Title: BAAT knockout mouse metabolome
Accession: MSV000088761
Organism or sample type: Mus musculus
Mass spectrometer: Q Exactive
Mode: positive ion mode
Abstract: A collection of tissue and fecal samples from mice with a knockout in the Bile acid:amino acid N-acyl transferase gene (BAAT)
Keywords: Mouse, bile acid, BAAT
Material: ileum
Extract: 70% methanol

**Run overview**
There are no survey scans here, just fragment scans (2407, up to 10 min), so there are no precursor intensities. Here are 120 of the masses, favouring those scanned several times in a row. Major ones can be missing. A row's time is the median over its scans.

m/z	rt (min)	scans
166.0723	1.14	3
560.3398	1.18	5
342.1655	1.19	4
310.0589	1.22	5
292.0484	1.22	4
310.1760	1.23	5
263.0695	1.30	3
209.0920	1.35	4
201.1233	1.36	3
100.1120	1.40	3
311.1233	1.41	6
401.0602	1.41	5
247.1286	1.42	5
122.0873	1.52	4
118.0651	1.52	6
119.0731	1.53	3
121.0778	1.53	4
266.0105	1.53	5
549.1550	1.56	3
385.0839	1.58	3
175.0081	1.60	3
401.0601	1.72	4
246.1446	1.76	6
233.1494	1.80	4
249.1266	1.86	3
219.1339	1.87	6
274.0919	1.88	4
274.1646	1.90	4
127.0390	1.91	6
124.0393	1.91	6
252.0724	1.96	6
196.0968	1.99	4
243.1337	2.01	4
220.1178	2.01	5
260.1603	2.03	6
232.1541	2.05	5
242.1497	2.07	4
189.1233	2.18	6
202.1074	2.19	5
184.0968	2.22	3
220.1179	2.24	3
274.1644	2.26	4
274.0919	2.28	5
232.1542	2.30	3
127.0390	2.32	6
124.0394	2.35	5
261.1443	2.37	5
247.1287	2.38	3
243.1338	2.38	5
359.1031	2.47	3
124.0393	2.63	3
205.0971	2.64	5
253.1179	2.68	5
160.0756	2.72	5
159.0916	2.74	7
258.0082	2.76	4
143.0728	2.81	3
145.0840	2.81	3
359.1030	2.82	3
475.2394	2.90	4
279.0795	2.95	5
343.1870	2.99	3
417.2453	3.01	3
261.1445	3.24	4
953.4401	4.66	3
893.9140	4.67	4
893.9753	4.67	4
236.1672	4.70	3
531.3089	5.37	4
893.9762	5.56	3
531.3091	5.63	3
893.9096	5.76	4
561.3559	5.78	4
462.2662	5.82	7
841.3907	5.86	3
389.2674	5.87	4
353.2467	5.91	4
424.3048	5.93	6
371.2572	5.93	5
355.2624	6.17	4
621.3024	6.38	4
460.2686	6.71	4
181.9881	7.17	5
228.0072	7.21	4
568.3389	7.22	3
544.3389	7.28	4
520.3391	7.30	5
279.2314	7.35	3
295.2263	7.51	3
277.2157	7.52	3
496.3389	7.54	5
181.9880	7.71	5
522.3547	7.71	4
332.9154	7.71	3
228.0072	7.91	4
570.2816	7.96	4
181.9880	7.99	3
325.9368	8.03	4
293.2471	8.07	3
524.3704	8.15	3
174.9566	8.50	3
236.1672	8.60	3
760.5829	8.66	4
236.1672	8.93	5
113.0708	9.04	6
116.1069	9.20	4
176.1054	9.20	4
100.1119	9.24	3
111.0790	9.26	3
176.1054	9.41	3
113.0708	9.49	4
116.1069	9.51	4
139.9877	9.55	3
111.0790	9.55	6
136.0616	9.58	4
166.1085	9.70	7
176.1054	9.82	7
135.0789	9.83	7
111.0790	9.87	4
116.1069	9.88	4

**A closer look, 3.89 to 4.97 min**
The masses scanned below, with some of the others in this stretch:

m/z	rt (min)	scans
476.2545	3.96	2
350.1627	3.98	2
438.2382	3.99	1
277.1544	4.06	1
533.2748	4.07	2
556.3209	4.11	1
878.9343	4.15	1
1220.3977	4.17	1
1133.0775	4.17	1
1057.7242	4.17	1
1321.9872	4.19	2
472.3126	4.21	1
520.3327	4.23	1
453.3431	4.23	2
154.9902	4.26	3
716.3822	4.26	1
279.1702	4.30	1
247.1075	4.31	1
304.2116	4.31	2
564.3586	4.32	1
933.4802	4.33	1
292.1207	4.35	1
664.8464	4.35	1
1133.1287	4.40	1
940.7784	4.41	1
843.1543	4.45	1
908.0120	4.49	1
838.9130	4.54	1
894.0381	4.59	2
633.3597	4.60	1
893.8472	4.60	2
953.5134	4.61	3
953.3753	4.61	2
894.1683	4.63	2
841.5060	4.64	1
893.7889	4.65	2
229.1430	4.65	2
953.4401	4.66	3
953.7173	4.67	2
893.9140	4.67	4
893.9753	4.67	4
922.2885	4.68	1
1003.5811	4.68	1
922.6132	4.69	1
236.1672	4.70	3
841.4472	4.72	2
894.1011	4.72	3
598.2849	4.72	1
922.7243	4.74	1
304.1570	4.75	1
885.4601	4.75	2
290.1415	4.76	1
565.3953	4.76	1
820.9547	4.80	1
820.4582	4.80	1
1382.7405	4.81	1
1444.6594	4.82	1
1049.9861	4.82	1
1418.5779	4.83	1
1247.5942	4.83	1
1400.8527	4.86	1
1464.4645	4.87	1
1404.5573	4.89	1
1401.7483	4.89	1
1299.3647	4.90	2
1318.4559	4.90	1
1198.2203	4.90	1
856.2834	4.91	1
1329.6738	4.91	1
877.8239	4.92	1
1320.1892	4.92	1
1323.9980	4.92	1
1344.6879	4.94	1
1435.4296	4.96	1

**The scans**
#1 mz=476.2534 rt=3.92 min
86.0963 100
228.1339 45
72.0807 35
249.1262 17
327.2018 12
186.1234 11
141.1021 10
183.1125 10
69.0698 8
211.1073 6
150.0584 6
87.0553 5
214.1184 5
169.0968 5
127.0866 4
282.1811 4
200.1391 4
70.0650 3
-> Ion C20H38N5O6S+, likely [M+H]+ of C20H37N5O6S; structure open. Likely class: Polypeptides.
Peaks: 327.2018 C15H27N4O4+; 282.1811 C14H24N3O3+; 228.1339 C10H18N3O3+; 214.1184 C9H16N3O3+; 211.1073 C10H15N2O3+; 186.1234 C8H16N3O2+; 183.1125 C9H15N2O2+; 169.0968 C8H13N2O2+; 150.0584 C5H12NO2S+; 141.1021 C7H13N2O+; 127.0866 C6H11N2O+; 87.0553 C3H7N2O+; 86.0963 C5H12N+; 72.0807 C4H10N+; 69.0698 C5H9+
Possible structures for C20H37N5O6S [M+H]+ (probability): CCC(C)C(N)C(=O)NC(CC(N)=O)C(=O)NC(C(=O)NC(CCSC)C(=O)O)C(C)C (in silico): 14%; something else: 86%

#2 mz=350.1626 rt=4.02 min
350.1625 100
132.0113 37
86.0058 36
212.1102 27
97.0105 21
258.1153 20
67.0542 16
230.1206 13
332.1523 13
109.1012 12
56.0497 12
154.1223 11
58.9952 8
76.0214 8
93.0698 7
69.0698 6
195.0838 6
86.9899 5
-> Ion C15H28NO6S+, likely [M+H]+ of C15H27NO6S; structure open. Likely class: Carboxylic acids and derivatives.
Peaks: 350.1625 precursor; 332.1523 C15H26NO5S+ (H2O lost); 258.1153 C12H20NO3S+ (C3H8O3 lost); 230.1206 C11H20NO2S+; 212.1102 C11H18NOS+; 154.1223 C9H16NO+; 132.0113 C4H6NO2S+; 109.1012 C8H13+; 97.0105 C5H5S+; 93.0698 C7H9+; 86.9899 C3H3OS+; 86.0058 C3H4NS+; 76.0214 C2H6NS+; 69.0698 C5H9+; 67.0542 C5H7+; 58.9952 C2H3S+; 56.0497 C3H6N+
Possible structures for C15H27NO6S [M+H]+ (probability): O=C(CCCCCCCC1NC(C(=O)O)CS1)OCC(O)CO (in silico): 22%; something else: 78%

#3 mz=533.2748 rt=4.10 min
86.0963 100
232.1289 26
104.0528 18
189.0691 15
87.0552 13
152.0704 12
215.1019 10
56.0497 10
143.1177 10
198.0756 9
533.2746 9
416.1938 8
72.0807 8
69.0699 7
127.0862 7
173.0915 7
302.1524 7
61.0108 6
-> Ion C22H41N6O7S+, likely [M+H]+ of C22H40N6O7S; structure open. Likely class: Carboxylic acids and derivatives.
Peaks: 533.2746 precursor; 302.1524 C13H24N3O3S+; 232.1289 C9H18N3O4+; 215.1019 C9H15N2O4+; 198.0756 C9H12NO4+; 173.0915 C7H13N2O3+; 152.0704 C8H10NO2+; 143.1177 C7H15N2O+; 127.0862 C6H11N2O+; 104.0528 C4H10NS+; 87.0552 C3H7N2O+; 86.0963 C5H12N+; 72.0807 C4H10N+; 69.0699 C5H9+; 61.0108 C2H5S+; 56.0497 C3H6N+
Possible structures for C22H40N6O7S [M+H]+ (probability): CCC(C)C(NC(=O)CNC(=O)C(N)CCSC)C(=O)NC(CC(N)=O)C(=O)NC(C(=O)O)C(C)C (in silico): 17%; something else: 83%

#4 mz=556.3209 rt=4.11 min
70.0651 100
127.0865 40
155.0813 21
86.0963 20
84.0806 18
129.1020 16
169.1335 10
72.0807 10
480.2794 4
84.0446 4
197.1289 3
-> Small ions: 169.1335 C9H17N2O+, 155.0813 C7H11N2O2+, 129.1020 C6H13N2O+, 127.0865 C6H11N2O+, 86.0963 C5H12N+, 84.0806 C5H10N+, 72.0807 C4H10N+, 70.0651 C4H8N+. No confident formula. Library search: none.

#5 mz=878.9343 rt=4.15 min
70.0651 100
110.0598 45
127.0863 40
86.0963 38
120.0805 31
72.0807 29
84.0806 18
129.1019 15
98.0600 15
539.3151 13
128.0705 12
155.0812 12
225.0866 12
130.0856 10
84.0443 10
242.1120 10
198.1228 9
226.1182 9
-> Small ions: 155.0812 C7H11N2O2+, 129.1019 C6H13N2O+, 128.0705 C6H10NO2+, 127.0863 C6H11N2O+, 120.0805 C8H10N+, 110.0598 C6H8NO+, 98.0600 C5H8NO+, 86.0963 C5H12N+, 84.0806 C5H10N+, 84.0443 C4H6NO+, 72.0807 C4H10N+, 70.0651 C4H8N+. No confident formula. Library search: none.

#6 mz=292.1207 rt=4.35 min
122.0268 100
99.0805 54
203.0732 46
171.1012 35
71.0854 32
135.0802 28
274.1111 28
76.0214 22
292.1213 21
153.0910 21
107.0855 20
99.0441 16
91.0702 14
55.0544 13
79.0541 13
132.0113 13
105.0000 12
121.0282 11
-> Ion C12H22NO5S+, likely [M+H]+ of C12H21NO5S; structure open. Likely class: Carboxylic acids and derivatives.
Peaks: 292.1213 precursor; 274.1111 C12H20NO4S+ (H2O lost); 203.0732 C9H15O3S+ (C3H7NO2 lost); 171.1012 C9H15O3+; 153.0910 C9H13O2+; 135.0802 C9H11O+; 132.0113 C4H6NO2S+; 122.0268 C3H8NO2S+; 121.0282 C7H5O2+; 107.0855 C8H11+; 105.0000 C3H5O2S+; 99.0805 C6H11O+; 99.0441 C5H7O2+; 79.0541 C6H7+; 76.0214 C2H6NS+; 71.0854 C5H11+; 55.0544 C4H7+

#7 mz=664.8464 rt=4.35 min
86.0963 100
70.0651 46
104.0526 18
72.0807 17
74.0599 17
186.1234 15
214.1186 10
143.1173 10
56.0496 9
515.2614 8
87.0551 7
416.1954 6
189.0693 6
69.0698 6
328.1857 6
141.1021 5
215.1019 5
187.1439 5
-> Small ions: 141.1021 C7H13N2O+, 87.0551 C3H7N2O+, 86.0963 C5H12N+, 74.0599 C3H8NO+, 72.0807 C4H10N+, 70.0651 C4H8N+, 69.0698 C5H9+, 56.0496 C3H6N+. No confident formula. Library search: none.

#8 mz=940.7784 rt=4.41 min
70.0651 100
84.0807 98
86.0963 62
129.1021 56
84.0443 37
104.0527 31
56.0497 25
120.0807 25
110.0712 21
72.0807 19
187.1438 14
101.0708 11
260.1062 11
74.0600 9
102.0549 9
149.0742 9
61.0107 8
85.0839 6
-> Small ions: 129.1021 C6H13N2O+, 120.0807 C8H10N+, 110.0712 C5H8N3+, 102.0549 C4H8NO2+, 101.0708 C4H9N2O+, 86.0963 C5H12N+, 84.0807 C5H10N+, 84.0443 C4H6NO+, 74.0600 C3H8NO+, 72.0807 C4H10N+, 70.0651 C4H8N+, 56.0497 C3H6N+. No confident formula. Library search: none.

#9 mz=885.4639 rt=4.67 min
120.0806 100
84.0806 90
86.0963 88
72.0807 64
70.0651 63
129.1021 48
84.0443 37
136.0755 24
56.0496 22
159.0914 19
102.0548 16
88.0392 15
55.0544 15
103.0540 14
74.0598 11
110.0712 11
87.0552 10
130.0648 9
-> Small ions: 159.0914 C10H11N2+, 136.0755 C8H10NO+, 130.0648 C9H8N+, 129.1021 C6H13N2O+, 120.0806 C8H10N+, 110.0712 C5H8N3+, 103.0540 C8H7+, 102.0548 C4H8NO2+, 88.0392 C3H6NO2+, 87.0552 C3H7N2O+, 86.0963 C5H12N+, 84.0806 C5H10N+, 84.0443 C4H6NO+, 74.0598 C3H8NO+, 72.0807 C4H10N+, 70.0651 C4H8N+, 56.0496 C3H6N+, 55.0544 C4H7+. No confident formula. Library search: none.

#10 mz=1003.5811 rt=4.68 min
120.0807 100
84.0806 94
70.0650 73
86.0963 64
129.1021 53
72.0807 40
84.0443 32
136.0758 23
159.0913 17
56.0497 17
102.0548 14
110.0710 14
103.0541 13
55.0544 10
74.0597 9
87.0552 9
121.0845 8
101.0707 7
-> Small ions: 159.0913 C10H11N2+, 136.0758 C8H10NO+, 129.1021 C6H13N2O+, 120.0807 C8H10N+, 110.0710 C5H8N3+, 103.0541 C8H7+, 102.0548 C4H8NO2+, 101.0707 C4H9N2O+, 87.0552 C3H7N2O+, 86.0963 C5H12N+, 84.0806 C5H10N+, 84.0443 C4H6NO+, 74.0597 C3H8NO+, 72.0807 C4H10N+, 70.0650 C4H8N+, 56.0497 C3H6N+, 55.0544 C4H7+. No confident formula. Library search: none.

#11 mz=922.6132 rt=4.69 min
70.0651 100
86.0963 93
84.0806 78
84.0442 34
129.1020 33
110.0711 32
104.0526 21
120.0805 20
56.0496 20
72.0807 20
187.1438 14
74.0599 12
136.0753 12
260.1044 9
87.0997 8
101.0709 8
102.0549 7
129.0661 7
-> Small ions: 136.0753 C8H10NO+, 129.1020 C6H13N2O+, 129.0661 C5H9N2O2+, 120.0805 C8H10N+, 110.0711 C5H8N3+, 102.0549 C4H8NO2+, 101.0709 C4H9N2O+, 86.0963 C5H12N+, 84.0806 C5H10N+, 84.0442 C4H6NO+, 74.0599 C3H8NO+, 72.0807 C4H10N+, 70.0651 C4H8N+, 56.0496 C3H6N+. No confident formula. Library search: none.

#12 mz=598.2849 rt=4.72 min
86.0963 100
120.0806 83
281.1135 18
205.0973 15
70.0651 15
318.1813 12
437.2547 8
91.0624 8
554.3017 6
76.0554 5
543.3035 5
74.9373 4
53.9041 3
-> Ion C30H40N5O8+, likely [M+H]+ of C30H39N5O8; structure open. Likely class: Polypeptides.
Peaks: 437.2547 C25H33N4O3+; 318.1813 C17H24N3O3+; 281.1135 C13H17N2O5+; 205.0973 C11H13N2O2+; 120.0806 C8H10N+; 86.0963 C5H12N+; 70.0651 C4H8N+
Possible structures for C30H39N5O8 [M+H]+ (probability): CC(C)CC(NC(=O)CNC(=O)C(N)Cc1ccccc1)C(=O)NC(Cc1ccccc1)C(=O)NC(CC(=O)O)C(=O)O (in silico): 17%; something else: 83%

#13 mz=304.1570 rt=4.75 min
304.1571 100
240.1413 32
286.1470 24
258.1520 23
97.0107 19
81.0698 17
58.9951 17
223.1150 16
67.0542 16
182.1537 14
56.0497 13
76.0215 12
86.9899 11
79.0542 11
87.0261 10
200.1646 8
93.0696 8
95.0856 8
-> Ion C14H26NO4S+, likely [M+H]+ of C14H25NO4S; structure open. Likely class: Carboxylic acids and derivatives.
Peaks: 304.1571 precursor; 286.1470 C14H24NO3S+ (H2O lost); 258.1520 C13H24NO2S+ (CH2O2 lost); 240.1413 C13H22NOS+ (CH2O2 + H2O lost); 223.1150 C13H19OS+; 200.1646 C11H22NO2+; 182.1537 C11H20NO+; 97.0107 C5H5S+; 95.0856 C7H11+; 93.0696 C7H9+; 87.0261 C4H7S+; 86.9899 C3H3OS+; 81.0698 C6H9+; 79.0542 C6H7+; 76.0215 C2H6NS+; 67.0542 C5H7+; 58.9951 C2H3S+; 56.0497 C3H6N+
Possible structures for C14H25NO4S [M+H]+ (probability): O=C(O)CCCCCCCCCC1NC(C(=O)O)CS1 (in silico): 20%; something else: 80%

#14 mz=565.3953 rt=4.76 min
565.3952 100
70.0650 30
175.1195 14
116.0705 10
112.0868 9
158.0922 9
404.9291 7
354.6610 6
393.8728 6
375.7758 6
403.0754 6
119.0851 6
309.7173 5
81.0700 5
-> Composition C30H53N4O6+; not identified further.
Peaks: 565.3952 precursor; 175.1195 C6H15N4O2+; 158.0922 C6H12N3O2+; 119.0851 C9H11+; 116.0705 C5H10NO2+; 112.0868 C5H10N3+; 81.0700 C6H9+; 70.0650 C4H8N+

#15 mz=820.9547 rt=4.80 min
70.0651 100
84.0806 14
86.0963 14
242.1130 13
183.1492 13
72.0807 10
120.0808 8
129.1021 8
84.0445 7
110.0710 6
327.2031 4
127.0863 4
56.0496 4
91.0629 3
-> Small ions: 129.1021 C6H13N2O+, 120.0808 C8H10N+, 110.0710 C5H8N3+, 86.0963 C5H12N+, 84.0806 C5H10N+, 84.0445 C4H6NO+, 72.0807 C4H10N+, 70.0651 C4H8N+. No confident formula. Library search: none.

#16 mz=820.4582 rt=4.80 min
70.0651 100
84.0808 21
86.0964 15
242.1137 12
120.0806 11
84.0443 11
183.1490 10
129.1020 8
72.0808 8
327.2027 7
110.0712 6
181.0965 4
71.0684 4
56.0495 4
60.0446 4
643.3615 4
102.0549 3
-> Tentative composition C43H62N7O9+. This ion alone may not settle the call.
Peaks: 327.2027 C15H27N4O4+; 183.1490 C10H19N2O+; 181.0965 C9H13N2O2+; 129.1020 C6H13N2O+; 120.0806 C8H10N+; 110.0712 C5H8N3+; 86.0964 C5H12N+; 84.0808 C5H10N+; 84.0443 C4H6NO+; 72.0808 C4H10N+; 70.0651 C4H8N+

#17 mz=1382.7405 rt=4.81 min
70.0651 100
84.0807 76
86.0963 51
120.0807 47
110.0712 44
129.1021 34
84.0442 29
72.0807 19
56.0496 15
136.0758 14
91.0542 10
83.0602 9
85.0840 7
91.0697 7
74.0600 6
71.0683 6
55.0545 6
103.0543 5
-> Small ions: 136.0758 C8H10NO+, 129.1021 C6H13N2O+, 120.0807 C8H10N+, 110.0712 C5H8N3+, 103.0543 C8H7+, 91.0542 C7H7+, 86.0963 C5H12N+, 84.0807 C5H10N+, 84.0442 C4H6NO+, 83.0602 C4H7N2+, 74.0600 C3H8NO+, 72.0807 C4H10N+, 70.0651 C4H8N+, 56.0496 C3H6N+, 55.0545 C4H7+. No confident formula. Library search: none.

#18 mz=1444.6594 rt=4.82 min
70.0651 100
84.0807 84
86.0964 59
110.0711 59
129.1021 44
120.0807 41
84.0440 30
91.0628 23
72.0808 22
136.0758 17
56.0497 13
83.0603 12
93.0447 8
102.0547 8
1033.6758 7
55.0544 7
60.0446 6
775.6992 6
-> Small ions: 136.0758 C8H10NO+, 129.1021 C6H13N2O+, 120.0807 C8H10N+, 110.0711 C5H8N3+, 102.0547 C4H8NO2+, 93.0447 C5H5N2+, 86.0964 C5H12N+, 84.0807 C5H10N+, 84.0440 C4H6NO+, 83.0603 C4H7N2+, 72.0808 C4H10N+, 70.0651 C4H8N+, 60.0446 C2H6NO+, 56.0497 C3H6N+, 55.0544 C4H7+. No confident formula. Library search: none.

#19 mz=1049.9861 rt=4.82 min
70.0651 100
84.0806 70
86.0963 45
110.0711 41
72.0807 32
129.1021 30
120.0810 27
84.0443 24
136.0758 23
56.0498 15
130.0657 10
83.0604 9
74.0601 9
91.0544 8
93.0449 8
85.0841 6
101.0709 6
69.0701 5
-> Small ions: 136.0758 C8H10NO+, 129.1021 C6H13N2O+, 120.0810 C8H10N+, 110.0711 C5H8N3+, 101.0709 C4H9N2O+, 93.0449 C5H5N2+, 91.0544 C7H7+, 86.0963 C5H12N+, 84.0806 C5H10N+, 84.0443 C4H6NO+, 83.0604 C4H7N2+, 74.0601 C3H8NO+, 72.0807 C4H10N+, 70.0651 C4H8N+, 69.0701 C5H9+, 56.0498 C3H6N+. No confident formula. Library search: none.

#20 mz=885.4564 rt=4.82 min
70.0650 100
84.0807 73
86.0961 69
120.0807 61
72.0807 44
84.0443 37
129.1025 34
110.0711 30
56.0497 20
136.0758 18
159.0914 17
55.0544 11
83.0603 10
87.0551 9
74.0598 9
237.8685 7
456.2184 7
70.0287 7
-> Small ions: 159.0914 C10H11N2+, 136.0758 C8H10NO+, 129.1025 C6H13N2O+, 120.0807 C8H10N+, 110.0711 C5H8N3+, 87.0551 C3H7N2O+, 86.0961 C5H12N+, 84.0807 C5H10N+, 84.0443 C4H6NO+, 83.0603 C4H7N2+, 74.0598 C3H8NO+, 72.0807 C4H10N+, 70.0650 C4H8N+, 70.0287 C3H4NO+, 56.0497 C3H6N+, 55.0544 C4H7+. No confident formula. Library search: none.

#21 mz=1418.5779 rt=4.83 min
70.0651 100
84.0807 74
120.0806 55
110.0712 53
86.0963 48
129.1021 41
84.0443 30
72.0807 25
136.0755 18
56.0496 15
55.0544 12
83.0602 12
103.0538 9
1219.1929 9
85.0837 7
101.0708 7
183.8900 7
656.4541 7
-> Small ions: 136.0755 C8H10NO+, 129.1021 C6H13N2O+, 120.0806 C8H10N+, 110.0712 C5H8N3+, 103.0538 C8H7+, 101.0708 C4H9N2O+, 86.0963 C5H12N+, 84.0807 C5H10N+, 84.0443 C4H6NO+, 83.0602 C4H7N2+, 72.0807 C4H10N+, 70.0651 C4H8N+, 56.0496 C3H6N+, 55.0544 C4H7+. No confident formula. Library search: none.

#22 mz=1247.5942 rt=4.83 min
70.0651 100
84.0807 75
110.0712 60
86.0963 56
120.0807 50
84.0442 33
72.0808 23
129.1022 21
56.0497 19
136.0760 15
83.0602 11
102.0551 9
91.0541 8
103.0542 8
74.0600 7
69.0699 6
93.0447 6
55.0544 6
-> Small ions: 136.0760 C8H10NO+, 129.1022 C6H13N2O+, 120.0807 C8H10N+, 110.0712 C5H8N3+, 103.0542 C8H7+, 102.0551 C4H8NO2+, 93.0447 C5H5N2+, 91.0541 C7H7+, 86.0963 C5H12N+, 84.0807 C5H10N+, 84.0442 C4H6NO+, 83.0602 C4H7N2+, 74.0600 C3H8NO+, 72.0808 C4H10N+, 70.0651 C4H8N+, 69.0699 C5H9+, 56.0497 C3H6N+, 55.0544 C4H7+. No confident formula. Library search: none.

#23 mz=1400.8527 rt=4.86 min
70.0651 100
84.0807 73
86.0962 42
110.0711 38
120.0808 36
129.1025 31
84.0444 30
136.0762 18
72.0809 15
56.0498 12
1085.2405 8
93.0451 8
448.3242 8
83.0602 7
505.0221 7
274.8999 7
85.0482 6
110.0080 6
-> Tentative composition C72H114N13O15+.
Peaks: 448.3242 C19H42N7O5+; 136.0762 C8H10NO+; 129.1025 C6H13N2O+; 120.0808 C8H10N+; 110.0711 C5H8N3+; 110.0080 CH4NO5+; 93.0451 C5H5N2+; 86.0962 C5H12N+; 84.0807 C5H10N+; 84.0444 C4H6NO+; 83.0602 C4H7N2+; 72.0809 C4H10N+; 70.0651 C4H8N+; 56.0498 C3H6N+

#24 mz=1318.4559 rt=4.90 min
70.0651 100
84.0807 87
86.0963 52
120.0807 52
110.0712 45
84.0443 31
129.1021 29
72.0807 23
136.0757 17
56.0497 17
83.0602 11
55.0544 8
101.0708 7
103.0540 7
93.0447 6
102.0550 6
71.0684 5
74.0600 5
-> Small ions: 136.0757 C8H10NO+, 129.1021 C6H13N2O+, 120.0807 C8H10N+, 110.0712 C5H8N3+, 103.0540 C8H7+, 102.0550 C4H8NO2+, 101.0708 C4H9N2O+, 93.0447 C5H5N2+, 86.0963 C5H12N+, 84.0807 C5H10N+, 84.0443 C4H6NO+, 83.0602 C4H7N2+, 74.0600 C3H8NO+, 72.0807 C4H10N+, 70.0651 C4H8N+, 56.0497 C3H6N+, 55.0544 C4H7+. No confident formula. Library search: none.

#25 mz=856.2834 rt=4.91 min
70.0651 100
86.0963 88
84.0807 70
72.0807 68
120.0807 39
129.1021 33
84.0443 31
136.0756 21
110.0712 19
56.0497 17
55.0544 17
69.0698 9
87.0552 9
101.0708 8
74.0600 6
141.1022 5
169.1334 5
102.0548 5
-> Small ions: 169.1334 C9H17N2O+, 141.1022 C7H13N2O+, 136.0756 C8H10NO+, 129.1021 C6H13N2O+, 120.0807 C8H10N+, 110.0712 C5H8N3+, 102.0548 C4H8NO2+, 101.0708 C4H9N2O+, 87.0552 C3H7N2O+, 86.0963 C5H12N+, 84.0807 C5H10N+, 84.0443 C4H6NO+, 74.0600 C3H8NO+, 72.0807 C4H10N+, 70.0651 C4H8N+, 69.0698 C5H9+, 56.0497 C3H6N+, 55.0544 C4H7+. No confident formula. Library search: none.

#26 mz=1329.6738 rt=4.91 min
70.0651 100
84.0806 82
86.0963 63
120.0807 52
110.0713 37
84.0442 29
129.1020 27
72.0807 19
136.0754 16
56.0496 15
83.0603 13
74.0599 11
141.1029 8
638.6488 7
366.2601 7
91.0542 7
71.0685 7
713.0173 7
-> Small ions: 136.0754 C8H10NO+, 129.1020 C6H13N2O+, 120.0807 C8H10N+, 110.0713 C5H8N3+, 91.0542 C7H7+, 86.0963 C5H12N+, 84.0806 C5H10N+, 84.0442 C4H6NO+, 83.0603 C4H7N2+, 74.0599 C3H8NO+, 72.0807 C4H10N+, 70.0651 C4H8N+, 56.0496 C3H6N+. No confident formula. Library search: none.

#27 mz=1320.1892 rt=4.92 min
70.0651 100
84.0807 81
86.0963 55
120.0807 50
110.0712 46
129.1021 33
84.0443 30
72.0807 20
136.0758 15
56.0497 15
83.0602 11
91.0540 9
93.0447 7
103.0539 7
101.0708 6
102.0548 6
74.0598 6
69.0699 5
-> Small ions: 136.0758 C8H10NO+, 129.1021 C6H13N2O+, 120.0807 C8H10N+, 110.0712 C5H8N3+, 103.0539 C8H7+, 102.0548 C4H8NO2+, 101.0708 C4H9N2O+, 93.0447 C5H5N2+, 91.0540 C7H7+, 86.0963 C5H12N+, 84.0807 C5H10N+, 84.0443 C4H6NO+, 83.0602 C4H7N2+, 74.0598 C3H8NO+, 72.0807 C4H10N+, 70.0651 C4H8N+, 69.0699 C5H9+, 56.0497 C3H6N+. No confident formula. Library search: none.

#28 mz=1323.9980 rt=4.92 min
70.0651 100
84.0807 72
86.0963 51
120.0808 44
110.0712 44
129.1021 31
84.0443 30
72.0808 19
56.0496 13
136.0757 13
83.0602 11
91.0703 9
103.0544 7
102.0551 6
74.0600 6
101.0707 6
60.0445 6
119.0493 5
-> Small ions: 136.0757 C8H10NO+, 129.1021 C6H13N2O+, 120.0808 C8H10N+, 110.0712 C5H8N3+, 103.0544 C8H7+, 102.0551 C4H8NO2+, 101.0707 C4H9N2O+, 86.0963 C5H12N+, 84.0807 C5H10N+, 84.0443 C4H6NO+, 83.0602 C4H7N2+, 74.0600 C3H8NO+, 72.0808 C4H10N+, 70.0651 C4H8N+, 60.0445 C2H6NO+, 56.0496 C3H6N+. No confident formula. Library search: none.

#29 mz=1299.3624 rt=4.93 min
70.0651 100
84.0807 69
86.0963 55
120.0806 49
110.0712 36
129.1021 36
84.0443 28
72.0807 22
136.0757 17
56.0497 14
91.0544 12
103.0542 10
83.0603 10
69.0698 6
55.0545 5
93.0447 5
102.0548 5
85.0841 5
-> Tentative composition C63H61Cl2N10O17+. This scan alone may not settle the call.
Peaks: 136.0757 C8H10NO+; 129.1021 C6H13N2O+; 120.0806 C8H10N+; 110.0712 C5H8N3+; 103.0542 C8H7+; 102.0548 C4H8NO2+; 93.0447 C5H5N2+; 91.0544 C7H7+; 86.0963 C5H12N+; 84.0807 C5H10N+; 84.0443 C4H6NO+; 83.0603 C4H7N2+; 72.0807 C4H10N+; 70.0651 C4H8N+; 69.0698 C5H9+; 56.0497 C3H6N+; 55.0545 C4H7+

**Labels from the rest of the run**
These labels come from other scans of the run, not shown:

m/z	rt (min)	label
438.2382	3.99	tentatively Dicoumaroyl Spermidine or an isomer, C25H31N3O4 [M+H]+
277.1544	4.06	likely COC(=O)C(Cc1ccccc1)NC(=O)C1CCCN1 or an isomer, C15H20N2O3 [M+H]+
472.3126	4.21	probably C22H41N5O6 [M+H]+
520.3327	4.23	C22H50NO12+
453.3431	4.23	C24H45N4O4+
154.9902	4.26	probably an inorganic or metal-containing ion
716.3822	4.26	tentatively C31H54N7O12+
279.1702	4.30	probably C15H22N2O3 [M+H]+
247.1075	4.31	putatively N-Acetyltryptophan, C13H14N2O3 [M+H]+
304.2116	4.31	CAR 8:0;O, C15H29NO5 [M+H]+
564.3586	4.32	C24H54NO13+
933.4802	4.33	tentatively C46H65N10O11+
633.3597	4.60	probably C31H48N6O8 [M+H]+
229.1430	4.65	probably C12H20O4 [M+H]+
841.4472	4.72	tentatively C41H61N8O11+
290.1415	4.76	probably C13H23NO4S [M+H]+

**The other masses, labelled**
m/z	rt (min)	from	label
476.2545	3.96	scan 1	probably C20H37N5O6S [M+H]+
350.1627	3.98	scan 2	probably C15H27NO6S [M+H]+
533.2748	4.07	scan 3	probably C22H40N6O7S [M+H]+
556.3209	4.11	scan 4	unassigned
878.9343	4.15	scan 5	unassigned
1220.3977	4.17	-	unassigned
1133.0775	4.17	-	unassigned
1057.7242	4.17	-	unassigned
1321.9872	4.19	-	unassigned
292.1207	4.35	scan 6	probably C12H21NO5S [M+H]+
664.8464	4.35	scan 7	unassigned
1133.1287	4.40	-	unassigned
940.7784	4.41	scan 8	unassigned
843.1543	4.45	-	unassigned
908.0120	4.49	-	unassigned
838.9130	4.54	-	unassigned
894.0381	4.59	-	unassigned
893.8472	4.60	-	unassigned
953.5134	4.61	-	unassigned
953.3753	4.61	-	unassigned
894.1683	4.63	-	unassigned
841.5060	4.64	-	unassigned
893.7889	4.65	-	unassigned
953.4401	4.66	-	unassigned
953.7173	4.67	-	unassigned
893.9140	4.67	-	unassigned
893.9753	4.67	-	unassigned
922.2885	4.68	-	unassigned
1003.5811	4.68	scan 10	unassigned
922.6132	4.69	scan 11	unassigned
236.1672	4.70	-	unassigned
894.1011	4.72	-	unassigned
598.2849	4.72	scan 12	probably C30H39N5O8 [M+H]+
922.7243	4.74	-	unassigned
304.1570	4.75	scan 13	probably C14H25NO4S [M+H]+
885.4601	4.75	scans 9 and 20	unassigned
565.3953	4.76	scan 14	C30H53N4O6+
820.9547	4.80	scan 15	unassigned
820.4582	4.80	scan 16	tentatively C43H62N7O9+
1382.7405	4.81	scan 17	unassigned
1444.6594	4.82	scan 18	unassigned
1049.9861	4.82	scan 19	unassigned
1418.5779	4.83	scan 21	unassigned
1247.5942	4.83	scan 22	unassigned
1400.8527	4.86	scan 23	tentatively C72H114N13O15+
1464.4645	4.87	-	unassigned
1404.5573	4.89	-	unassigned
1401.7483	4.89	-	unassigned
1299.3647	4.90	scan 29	tentatively C63H61Cl2N10O17+
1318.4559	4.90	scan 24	unassigned
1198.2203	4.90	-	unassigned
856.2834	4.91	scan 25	unassigned
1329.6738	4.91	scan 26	unassigned
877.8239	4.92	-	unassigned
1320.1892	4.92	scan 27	unassigned
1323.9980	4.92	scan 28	unassigned
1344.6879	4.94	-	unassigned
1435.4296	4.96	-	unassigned